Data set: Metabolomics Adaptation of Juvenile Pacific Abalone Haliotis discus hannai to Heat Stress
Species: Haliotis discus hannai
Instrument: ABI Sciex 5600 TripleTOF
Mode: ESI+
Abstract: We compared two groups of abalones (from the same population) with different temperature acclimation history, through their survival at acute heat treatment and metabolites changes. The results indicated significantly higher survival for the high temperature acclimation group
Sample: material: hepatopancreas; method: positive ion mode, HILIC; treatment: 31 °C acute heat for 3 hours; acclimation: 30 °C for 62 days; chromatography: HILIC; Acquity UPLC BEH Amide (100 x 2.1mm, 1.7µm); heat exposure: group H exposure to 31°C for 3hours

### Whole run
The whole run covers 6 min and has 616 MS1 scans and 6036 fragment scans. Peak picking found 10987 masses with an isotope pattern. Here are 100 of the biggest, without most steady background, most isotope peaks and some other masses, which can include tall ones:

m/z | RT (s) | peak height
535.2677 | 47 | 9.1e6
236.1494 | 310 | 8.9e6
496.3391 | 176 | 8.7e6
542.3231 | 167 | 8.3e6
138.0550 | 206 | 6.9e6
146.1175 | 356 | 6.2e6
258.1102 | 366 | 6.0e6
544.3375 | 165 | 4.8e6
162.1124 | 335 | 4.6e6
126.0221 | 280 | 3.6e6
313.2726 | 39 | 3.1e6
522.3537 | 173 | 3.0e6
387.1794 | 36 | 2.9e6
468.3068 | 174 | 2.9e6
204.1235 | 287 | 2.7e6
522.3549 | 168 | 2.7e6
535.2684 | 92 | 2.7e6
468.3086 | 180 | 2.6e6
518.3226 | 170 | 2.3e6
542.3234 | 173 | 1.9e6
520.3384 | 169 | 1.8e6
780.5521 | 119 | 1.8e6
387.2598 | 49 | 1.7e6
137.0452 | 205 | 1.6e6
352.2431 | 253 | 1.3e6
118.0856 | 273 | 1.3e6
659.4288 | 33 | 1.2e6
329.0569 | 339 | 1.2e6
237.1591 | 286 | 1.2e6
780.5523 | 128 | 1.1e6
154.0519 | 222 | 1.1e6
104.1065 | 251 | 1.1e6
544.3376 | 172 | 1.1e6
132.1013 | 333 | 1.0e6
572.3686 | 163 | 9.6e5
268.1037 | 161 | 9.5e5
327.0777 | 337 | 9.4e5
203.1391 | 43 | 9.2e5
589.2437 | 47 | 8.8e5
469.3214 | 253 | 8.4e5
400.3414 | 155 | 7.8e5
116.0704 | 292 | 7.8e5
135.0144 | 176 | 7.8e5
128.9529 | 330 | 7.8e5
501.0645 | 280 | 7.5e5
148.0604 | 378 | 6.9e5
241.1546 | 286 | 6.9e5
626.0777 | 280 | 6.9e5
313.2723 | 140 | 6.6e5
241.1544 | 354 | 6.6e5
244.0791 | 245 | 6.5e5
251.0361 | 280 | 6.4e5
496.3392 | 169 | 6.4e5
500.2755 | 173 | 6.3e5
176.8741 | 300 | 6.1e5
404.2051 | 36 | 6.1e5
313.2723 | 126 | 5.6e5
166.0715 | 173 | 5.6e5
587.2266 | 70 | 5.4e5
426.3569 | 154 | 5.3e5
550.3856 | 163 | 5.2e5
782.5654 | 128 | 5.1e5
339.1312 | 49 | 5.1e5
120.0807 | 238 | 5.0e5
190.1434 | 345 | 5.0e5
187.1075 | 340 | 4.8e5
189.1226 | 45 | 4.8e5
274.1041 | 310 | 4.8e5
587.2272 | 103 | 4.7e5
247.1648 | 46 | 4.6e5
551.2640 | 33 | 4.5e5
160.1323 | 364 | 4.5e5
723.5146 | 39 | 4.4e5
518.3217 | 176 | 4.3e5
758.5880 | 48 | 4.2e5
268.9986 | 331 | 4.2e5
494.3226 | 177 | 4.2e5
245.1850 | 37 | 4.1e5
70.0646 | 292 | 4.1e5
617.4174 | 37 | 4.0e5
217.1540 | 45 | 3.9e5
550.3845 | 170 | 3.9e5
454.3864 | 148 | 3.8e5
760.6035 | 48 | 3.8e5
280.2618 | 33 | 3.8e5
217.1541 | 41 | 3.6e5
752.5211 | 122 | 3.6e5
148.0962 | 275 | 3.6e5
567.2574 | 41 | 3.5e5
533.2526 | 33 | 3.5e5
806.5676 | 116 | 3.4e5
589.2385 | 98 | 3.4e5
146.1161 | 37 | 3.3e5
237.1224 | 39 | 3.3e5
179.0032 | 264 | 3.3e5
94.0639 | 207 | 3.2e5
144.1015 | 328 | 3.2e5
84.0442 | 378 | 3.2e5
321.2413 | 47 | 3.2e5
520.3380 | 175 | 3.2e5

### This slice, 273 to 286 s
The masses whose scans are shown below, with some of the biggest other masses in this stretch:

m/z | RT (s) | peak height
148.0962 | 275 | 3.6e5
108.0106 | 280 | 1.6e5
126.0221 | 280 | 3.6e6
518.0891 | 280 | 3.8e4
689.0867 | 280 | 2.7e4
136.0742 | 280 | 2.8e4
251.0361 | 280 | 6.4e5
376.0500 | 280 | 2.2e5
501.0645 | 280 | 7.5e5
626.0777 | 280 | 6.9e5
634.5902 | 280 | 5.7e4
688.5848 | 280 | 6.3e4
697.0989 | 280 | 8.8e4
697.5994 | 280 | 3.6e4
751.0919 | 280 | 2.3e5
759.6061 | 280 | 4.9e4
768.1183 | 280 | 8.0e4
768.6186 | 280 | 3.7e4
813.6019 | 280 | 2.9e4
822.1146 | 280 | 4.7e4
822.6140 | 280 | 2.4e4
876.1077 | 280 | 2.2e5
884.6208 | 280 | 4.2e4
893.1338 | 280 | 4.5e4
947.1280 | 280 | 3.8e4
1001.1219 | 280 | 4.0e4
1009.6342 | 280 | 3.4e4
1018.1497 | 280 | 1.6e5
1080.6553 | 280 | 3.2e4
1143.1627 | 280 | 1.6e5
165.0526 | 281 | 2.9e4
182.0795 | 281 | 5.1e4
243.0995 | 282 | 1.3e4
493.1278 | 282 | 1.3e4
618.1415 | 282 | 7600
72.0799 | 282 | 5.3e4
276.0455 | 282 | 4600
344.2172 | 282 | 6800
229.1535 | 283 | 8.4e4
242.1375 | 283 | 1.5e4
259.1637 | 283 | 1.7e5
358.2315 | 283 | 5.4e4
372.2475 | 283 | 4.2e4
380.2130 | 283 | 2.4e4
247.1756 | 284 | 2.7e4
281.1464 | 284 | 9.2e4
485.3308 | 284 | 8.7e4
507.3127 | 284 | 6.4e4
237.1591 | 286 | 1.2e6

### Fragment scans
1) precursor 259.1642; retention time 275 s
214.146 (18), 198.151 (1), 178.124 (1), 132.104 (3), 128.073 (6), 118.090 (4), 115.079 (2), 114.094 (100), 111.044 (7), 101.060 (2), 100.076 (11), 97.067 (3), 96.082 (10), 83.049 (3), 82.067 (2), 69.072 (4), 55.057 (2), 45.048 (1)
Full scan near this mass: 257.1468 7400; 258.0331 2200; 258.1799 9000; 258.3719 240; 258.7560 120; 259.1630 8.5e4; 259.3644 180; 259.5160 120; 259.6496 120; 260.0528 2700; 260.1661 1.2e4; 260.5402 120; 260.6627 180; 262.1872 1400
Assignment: Precursor loses CH3NO to 214.146. Fragment formulas: 214.146 C11H20NO3+, 100.076 C5H10NO+. C12H23N2O4+; most likely C12H22N2O4 as [M+H]+. No structure assigned. Much of the strong signal is not assigned to this ion.

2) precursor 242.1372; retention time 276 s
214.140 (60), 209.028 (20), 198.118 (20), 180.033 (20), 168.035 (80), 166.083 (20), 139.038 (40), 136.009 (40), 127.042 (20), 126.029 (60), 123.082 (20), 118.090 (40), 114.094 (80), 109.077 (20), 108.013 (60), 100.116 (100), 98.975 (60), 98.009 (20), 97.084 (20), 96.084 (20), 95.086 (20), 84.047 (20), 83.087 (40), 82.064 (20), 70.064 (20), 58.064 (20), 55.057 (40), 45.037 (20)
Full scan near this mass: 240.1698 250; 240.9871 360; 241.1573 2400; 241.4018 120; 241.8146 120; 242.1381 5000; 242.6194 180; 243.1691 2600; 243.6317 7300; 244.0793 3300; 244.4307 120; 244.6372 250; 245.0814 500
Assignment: The ion is C12H20NO4+. Another ion of the same compound would help confirm this. Much of the strong signal is not assigned to this ion.

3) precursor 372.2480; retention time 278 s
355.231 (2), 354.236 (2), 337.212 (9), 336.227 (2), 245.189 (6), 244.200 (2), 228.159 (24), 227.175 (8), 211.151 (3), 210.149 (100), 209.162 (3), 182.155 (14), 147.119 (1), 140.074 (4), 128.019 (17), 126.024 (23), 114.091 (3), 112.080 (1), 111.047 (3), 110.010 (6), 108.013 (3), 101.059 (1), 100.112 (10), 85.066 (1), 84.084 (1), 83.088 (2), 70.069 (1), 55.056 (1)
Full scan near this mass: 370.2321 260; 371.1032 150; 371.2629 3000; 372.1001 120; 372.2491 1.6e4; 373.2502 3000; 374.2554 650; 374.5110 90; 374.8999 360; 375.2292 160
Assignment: C18H34N3O5+; most likely C18H33N3O5 as [M+H]+. No structure assigned. Likely class: Fatty Acyls. This scan alone may not settle the call.

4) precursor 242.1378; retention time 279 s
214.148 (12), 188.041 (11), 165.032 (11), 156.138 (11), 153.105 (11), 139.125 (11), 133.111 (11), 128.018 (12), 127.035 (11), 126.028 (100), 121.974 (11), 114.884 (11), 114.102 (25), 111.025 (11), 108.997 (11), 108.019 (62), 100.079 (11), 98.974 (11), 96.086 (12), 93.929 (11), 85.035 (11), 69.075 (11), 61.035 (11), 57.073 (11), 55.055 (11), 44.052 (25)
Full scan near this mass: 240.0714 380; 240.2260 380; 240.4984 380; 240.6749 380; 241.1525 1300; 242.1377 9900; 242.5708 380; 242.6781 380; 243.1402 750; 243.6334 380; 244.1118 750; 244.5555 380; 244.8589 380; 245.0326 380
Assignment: Precursor loses C3H2O3 to 156.138. The ion is C12H20NO4+. Another ion of the same compound would help confirm this. Much of the strong signal is not assigned to this ion.

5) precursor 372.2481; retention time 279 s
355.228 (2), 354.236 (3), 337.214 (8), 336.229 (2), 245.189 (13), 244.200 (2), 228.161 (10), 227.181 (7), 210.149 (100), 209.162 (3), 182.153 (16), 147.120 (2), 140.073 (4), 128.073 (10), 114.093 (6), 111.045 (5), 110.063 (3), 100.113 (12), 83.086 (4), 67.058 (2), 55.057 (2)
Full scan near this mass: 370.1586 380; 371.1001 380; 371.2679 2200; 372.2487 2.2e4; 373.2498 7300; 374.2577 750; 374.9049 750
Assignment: Assigned ions: 245.189 C12H25N2O3+, 210.149 C12H20NO2+, 128.073 C6H10NO2+, 100.113 C6H14N+. C18H34N3O5+; most likely C18H33N3O5 as [M+H]+. No structure assigned. Likely class: Fatty Acyls.

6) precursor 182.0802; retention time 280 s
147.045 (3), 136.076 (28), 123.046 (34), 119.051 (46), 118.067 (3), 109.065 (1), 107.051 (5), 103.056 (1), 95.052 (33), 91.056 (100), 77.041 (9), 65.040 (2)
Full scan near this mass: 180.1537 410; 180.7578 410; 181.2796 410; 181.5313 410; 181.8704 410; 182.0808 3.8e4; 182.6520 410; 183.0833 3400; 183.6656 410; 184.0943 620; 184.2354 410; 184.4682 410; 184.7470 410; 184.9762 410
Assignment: Assigned product ions: 136.076 C8H10NO+, 123.046 C7H7O2+, 119.051 C8H7O+, 107.051 C7H7O+, 91.056 C7H7+. Level 2: Tyrosine | C9H11NO3 | [M+H]+ | NC(Cc1ccc(O)cc1)C(=O)O. Compound class: Organic acids and derivatives / Carboxylic acids and derivatives.

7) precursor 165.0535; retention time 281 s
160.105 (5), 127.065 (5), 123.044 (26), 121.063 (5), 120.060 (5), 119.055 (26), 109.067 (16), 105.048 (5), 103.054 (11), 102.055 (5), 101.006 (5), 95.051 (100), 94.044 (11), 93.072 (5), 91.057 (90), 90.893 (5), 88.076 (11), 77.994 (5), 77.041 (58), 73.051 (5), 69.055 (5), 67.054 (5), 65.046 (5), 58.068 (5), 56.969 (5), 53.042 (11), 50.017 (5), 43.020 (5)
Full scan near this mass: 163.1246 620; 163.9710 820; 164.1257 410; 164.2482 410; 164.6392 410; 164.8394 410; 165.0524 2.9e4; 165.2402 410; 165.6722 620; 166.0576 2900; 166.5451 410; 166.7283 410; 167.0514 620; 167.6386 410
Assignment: Precursor loses C2H2O to 123.044. The ion is C9H9O3+. Another ion of the same compound would help confirm this. Much of the strong signal is not assigned to this ion.

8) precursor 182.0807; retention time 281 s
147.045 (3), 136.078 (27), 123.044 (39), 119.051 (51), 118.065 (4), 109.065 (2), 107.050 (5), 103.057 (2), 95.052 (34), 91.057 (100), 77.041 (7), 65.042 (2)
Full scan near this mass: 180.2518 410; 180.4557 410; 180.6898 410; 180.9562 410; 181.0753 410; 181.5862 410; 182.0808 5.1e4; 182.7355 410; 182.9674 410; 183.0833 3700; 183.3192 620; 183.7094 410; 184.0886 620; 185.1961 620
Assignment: Peaks explained: 123.044 C7H7O2+, 119.051 C8H7O+. [M+H]+ of Tyrosine (C9H11NO3); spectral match. NC(Cc1ccc(O)cc1)C(=O)O. Belongs to Organic acids and derivatives > Carboxylic acids and derivatives.

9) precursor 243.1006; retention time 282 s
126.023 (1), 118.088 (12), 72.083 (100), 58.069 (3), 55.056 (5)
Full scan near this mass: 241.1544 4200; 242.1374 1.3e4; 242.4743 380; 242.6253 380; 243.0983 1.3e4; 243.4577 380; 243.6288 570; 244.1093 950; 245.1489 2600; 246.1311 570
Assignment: By mass alone: 118.088 C5H12NO2+, 72.083 C4H10N+, 55.056 C4H7+. No confident formula. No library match.

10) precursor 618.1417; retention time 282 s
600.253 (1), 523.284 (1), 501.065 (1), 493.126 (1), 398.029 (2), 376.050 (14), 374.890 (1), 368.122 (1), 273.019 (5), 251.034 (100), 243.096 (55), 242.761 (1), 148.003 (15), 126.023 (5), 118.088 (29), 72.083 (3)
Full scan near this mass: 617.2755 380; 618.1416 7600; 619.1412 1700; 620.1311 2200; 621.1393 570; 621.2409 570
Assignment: By mass alone: 118.088 C5H12NO2+. Formula candidates: C21H33NO18P+, score 0.45; C20H34N3O15P2+, score 0.32. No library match.

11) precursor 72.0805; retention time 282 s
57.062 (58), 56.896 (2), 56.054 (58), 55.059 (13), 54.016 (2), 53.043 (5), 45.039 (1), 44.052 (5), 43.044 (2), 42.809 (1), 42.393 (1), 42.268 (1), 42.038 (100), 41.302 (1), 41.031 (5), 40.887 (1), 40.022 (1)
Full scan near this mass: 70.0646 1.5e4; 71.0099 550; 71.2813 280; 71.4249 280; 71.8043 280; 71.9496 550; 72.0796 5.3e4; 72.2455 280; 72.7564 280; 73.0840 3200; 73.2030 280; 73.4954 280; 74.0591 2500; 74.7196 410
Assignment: Ion formula probably C4H10N+. The call may need more than this one scan. Much of the strong signal is not assigned to this ion.

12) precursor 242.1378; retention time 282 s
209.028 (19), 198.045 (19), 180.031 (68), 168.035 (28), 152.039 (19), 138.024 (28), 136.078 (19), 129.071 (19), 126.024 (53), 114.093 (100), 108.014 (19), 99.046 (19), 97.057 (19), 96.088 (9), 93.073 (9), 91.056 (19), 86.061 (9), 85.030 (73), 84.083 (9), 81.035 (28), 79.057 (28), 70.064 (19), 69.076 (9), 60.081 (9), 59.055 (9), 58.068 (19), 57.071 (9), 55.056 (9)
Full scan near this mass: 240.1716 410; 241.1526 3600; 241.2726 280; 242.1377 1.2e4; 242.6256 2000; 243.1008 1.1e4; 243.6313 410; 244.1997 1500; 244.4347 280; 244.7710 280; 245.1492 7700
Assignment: The ion is C12H20NO4+. Another ion of the same compound would help confirm this. Much of the strong signal is not assigned to this ion.

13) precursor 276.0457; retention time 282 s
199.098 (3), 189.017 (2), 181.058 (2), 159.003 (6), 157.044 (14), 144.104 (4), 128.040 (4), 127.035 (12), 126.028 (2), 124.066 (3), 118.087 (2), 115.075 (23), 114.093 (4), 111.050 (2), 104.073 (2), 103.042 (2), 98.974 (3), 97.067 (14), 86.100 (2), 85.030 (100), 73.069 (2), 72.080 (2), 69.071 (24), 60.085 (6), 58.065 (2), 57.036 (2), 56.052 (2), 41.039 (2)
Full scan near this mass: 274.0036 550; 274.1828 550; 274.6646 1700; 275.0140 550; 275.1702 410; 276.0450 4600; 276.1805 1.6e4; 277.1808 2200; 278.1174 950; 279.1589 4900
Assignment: By mass alone: 85.030 C4H5O2+, 69.071 C5H9+. Formula candidates: C9H14N3O3S2+, score 0.16. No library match. The spectrum may be mixed.

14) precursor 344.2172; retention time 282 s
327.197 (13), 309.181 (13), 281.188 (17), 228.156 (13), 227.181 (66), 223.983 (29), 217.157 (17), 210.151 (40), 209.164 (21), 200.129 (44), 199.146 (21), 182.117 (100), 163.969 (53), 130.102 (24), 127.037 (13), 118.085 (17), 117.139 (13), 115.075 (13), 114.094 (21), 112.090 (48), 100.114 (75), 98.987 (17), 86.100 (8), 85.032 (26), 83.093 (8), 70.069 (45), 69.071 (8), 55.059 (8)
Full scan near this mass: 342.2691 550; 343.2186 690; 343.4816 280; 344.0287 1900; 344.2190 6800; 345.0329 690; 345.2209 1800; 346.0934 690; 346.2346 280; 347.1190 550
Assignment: Precursor loses H2O + NH3 to 309.181. Ion formula probably C16H30N3O5+.

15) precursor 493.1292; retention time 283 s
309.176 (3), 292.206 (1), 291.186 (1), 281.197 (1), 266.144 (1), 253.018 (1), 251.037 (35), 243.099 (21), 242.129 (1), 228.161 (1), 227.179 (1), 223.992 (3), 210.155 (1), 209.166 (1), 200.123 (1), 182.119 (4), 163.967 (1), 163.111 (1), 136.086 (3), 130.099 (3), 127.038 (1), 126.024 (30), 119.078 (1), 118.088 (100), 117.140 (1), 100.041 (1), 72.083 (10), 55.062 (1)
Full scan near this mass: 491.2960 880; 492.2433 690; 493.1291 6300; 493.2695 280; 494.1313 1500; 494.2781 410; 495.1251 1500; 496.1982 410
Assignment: By mass alone: 118.088 C5H12NO2+, 72.083 C4H10N+. No confident formula. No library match.

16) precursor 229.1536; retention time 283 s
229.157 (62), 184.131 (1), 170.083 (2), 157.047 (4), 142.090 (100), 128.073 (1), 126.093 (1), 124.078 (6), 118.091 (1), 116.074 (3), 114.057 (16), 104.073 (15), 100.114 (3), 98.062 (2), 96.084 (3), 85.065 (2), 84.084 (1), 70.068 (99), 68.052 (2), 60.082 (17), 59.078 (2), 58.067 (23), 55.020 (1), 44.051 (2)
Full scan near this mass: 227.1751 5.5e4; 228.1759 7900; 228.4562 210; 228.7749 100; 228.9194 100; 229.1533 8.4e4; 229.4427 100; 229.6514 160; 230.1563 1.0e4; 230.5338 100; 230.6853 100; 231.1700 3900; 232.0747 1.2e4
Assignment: Ion formula probably C11H21N2O3+. Another ion of the same compound would help confirm this. Much of the strong signal is not assigned to this ion.

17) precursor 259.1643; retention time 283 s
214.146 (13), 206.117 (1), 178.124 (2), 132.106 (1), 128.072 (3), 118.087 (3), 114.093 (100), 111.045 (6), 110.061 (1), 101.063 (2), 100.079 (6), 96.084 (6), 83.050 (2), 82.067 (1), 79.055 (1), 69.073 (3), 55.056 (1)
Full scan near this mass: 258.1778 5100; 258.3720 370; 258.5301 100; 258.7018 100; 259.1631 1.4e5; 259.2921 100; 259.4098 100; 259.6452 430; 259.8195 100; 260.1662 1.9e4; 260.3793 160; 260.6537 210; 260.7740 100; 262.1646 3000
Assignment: Assigned ions: 128.072 C6H10NO2+, 114.093 C6H12NO+. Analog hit: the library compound | CCCC(=O)NCCCCCC(=O)O | [M+H]+ | delta +57.0215 | +C2H3NO. So [M+H]+ of C12H22N2O4. The formula is firmer than the structure.

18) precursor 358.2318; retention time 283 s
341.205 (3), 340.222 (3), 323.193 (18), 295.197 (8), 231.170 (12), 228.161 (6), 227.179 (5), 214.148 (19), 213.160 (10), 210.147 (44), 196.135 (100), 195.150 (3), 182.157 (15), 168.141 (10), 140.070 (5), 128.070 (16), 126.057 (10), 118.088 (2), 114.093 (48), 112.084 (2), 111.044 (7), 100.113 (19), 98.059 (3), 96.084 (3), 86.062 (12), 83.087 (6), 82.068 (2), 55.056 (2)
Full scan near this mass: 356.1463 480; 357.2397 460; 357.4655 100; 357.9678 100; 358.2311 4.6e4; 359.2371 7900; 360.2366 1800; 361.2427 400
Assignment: Assigned ions: 210.147 C7H20N3O4+, 196.135 C11H18NO2+, 114.093 C6H12NO+, 100.113 C6H14N+. C17H32N3O5+; most likely C17H31N3O5 as [M+H]+. No structure assigned.

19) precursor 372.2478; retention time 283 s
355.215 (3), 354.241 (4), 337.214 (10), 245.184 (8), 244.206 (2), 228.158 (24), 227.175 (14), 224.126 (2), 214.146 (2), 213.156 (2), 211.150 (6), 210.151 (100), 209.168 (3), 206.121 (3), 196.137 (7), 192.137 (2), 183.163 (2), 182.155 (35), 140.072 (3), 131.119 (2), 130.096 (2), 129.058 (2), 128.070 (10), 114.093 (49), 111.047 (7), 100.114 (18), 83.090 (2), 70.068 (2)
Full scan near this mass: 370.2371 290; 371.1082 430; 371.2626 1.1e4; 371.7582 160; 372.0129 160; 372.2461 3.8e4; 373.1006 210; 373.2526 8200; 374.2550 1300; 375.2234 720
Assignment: Fragment formulas: 337.214 C18H29N2O4+, 211.150 C16H19+, 210.151 C12H20NO2+, 182.155 C11H20NO+, 114.093 C6H12NO+, 100.114 C6H14N+. C18H34N3O5+; most likely C18H33N3O5 as [M+H]+. No structure assigned.

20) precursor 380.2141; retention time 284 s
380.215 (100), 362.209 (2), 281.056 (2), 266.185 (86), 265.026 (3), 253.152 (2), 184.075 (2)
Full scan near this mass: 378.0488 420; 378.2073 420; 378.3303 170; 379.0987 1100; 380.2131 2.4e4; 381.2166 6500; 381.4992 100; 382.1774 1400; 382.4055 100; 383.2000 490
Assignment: Comes out with scan 18, and together they fit one molecule, C17H31N3O5, as [M+H]+ there and [M+Na]+ here. The ion is then C17H31N3NaO5+.

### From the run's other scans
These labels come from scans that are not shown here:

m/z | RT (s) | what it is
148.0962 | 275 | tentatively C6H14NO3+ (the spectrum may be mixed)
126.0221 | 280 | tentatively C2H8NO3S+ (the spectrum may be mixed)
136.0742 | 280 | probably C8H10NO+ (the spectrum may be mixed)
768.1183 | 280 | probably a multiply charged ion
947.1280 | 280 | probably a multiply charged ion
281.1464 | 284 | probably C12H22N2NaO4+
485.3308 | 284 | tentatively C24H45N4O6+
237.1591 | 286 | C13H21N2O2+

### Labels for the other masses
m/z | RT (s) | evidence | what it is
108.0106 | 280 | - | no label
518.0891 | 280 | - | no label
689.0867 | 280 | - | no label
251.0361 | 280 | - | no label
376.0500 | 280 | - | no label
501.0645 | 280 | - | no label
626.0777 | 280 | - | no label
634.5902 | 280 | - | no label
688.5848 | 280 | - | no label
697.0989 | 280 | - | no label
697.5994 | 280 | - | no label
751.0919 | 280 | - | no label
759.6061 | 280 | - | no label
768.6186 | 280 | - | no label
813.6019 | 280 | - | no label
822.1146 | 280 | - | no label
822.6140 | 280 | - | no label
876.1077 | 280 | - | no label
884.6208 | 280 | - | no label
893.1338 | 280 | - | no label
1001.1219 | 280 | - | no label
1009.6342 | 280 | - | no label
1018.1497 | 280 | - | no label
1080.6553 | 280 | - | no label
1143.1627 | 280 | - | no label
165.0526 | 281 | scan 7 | probably C9H9O3+ (the spectrum may be mixed)
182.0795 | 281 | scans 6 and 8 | putatively Tyrosine, C9H11NO3 [M+H]+
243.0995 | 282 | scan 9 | no label
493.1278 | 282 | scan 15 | no label
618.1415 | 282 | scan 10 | no label
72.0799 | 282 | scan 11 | tentatively C4H10N+ (the spectrum may be mixed)
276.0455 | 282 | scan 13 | no label
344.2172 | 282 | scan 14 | tentatively C16H30N3O5+
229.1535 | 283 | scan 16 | tentatively C11H21N2O3+ (the spectrum may be mixed)
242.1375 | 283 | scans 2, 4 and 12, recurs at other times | probably C12H20NO4+ (the spectrum may be mixed) (perhaps background, or a peak's tail)
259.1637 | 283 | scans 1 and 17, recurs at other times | probably C12H22N2O4 [M+H]+ (the spectrum may be mixed) (perhaps background, or a peak's tail)
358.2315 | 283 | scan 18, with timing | probably [M+H]+ of the molecule that gives 380.2130 (C17H31N3O5)
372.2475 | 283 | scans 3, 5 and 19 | probably C18H33N3O5 [M+H]+
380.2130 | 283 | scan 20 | probably C17H31N3O5 [M+Na]+
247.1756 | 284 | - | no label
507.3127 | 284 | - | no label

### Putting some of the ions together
- At 283 s, 2 masses probably come from one molecule, C17H31N3O5: 380.2130 [M+Na]+ and 358.2315 [M+H]+.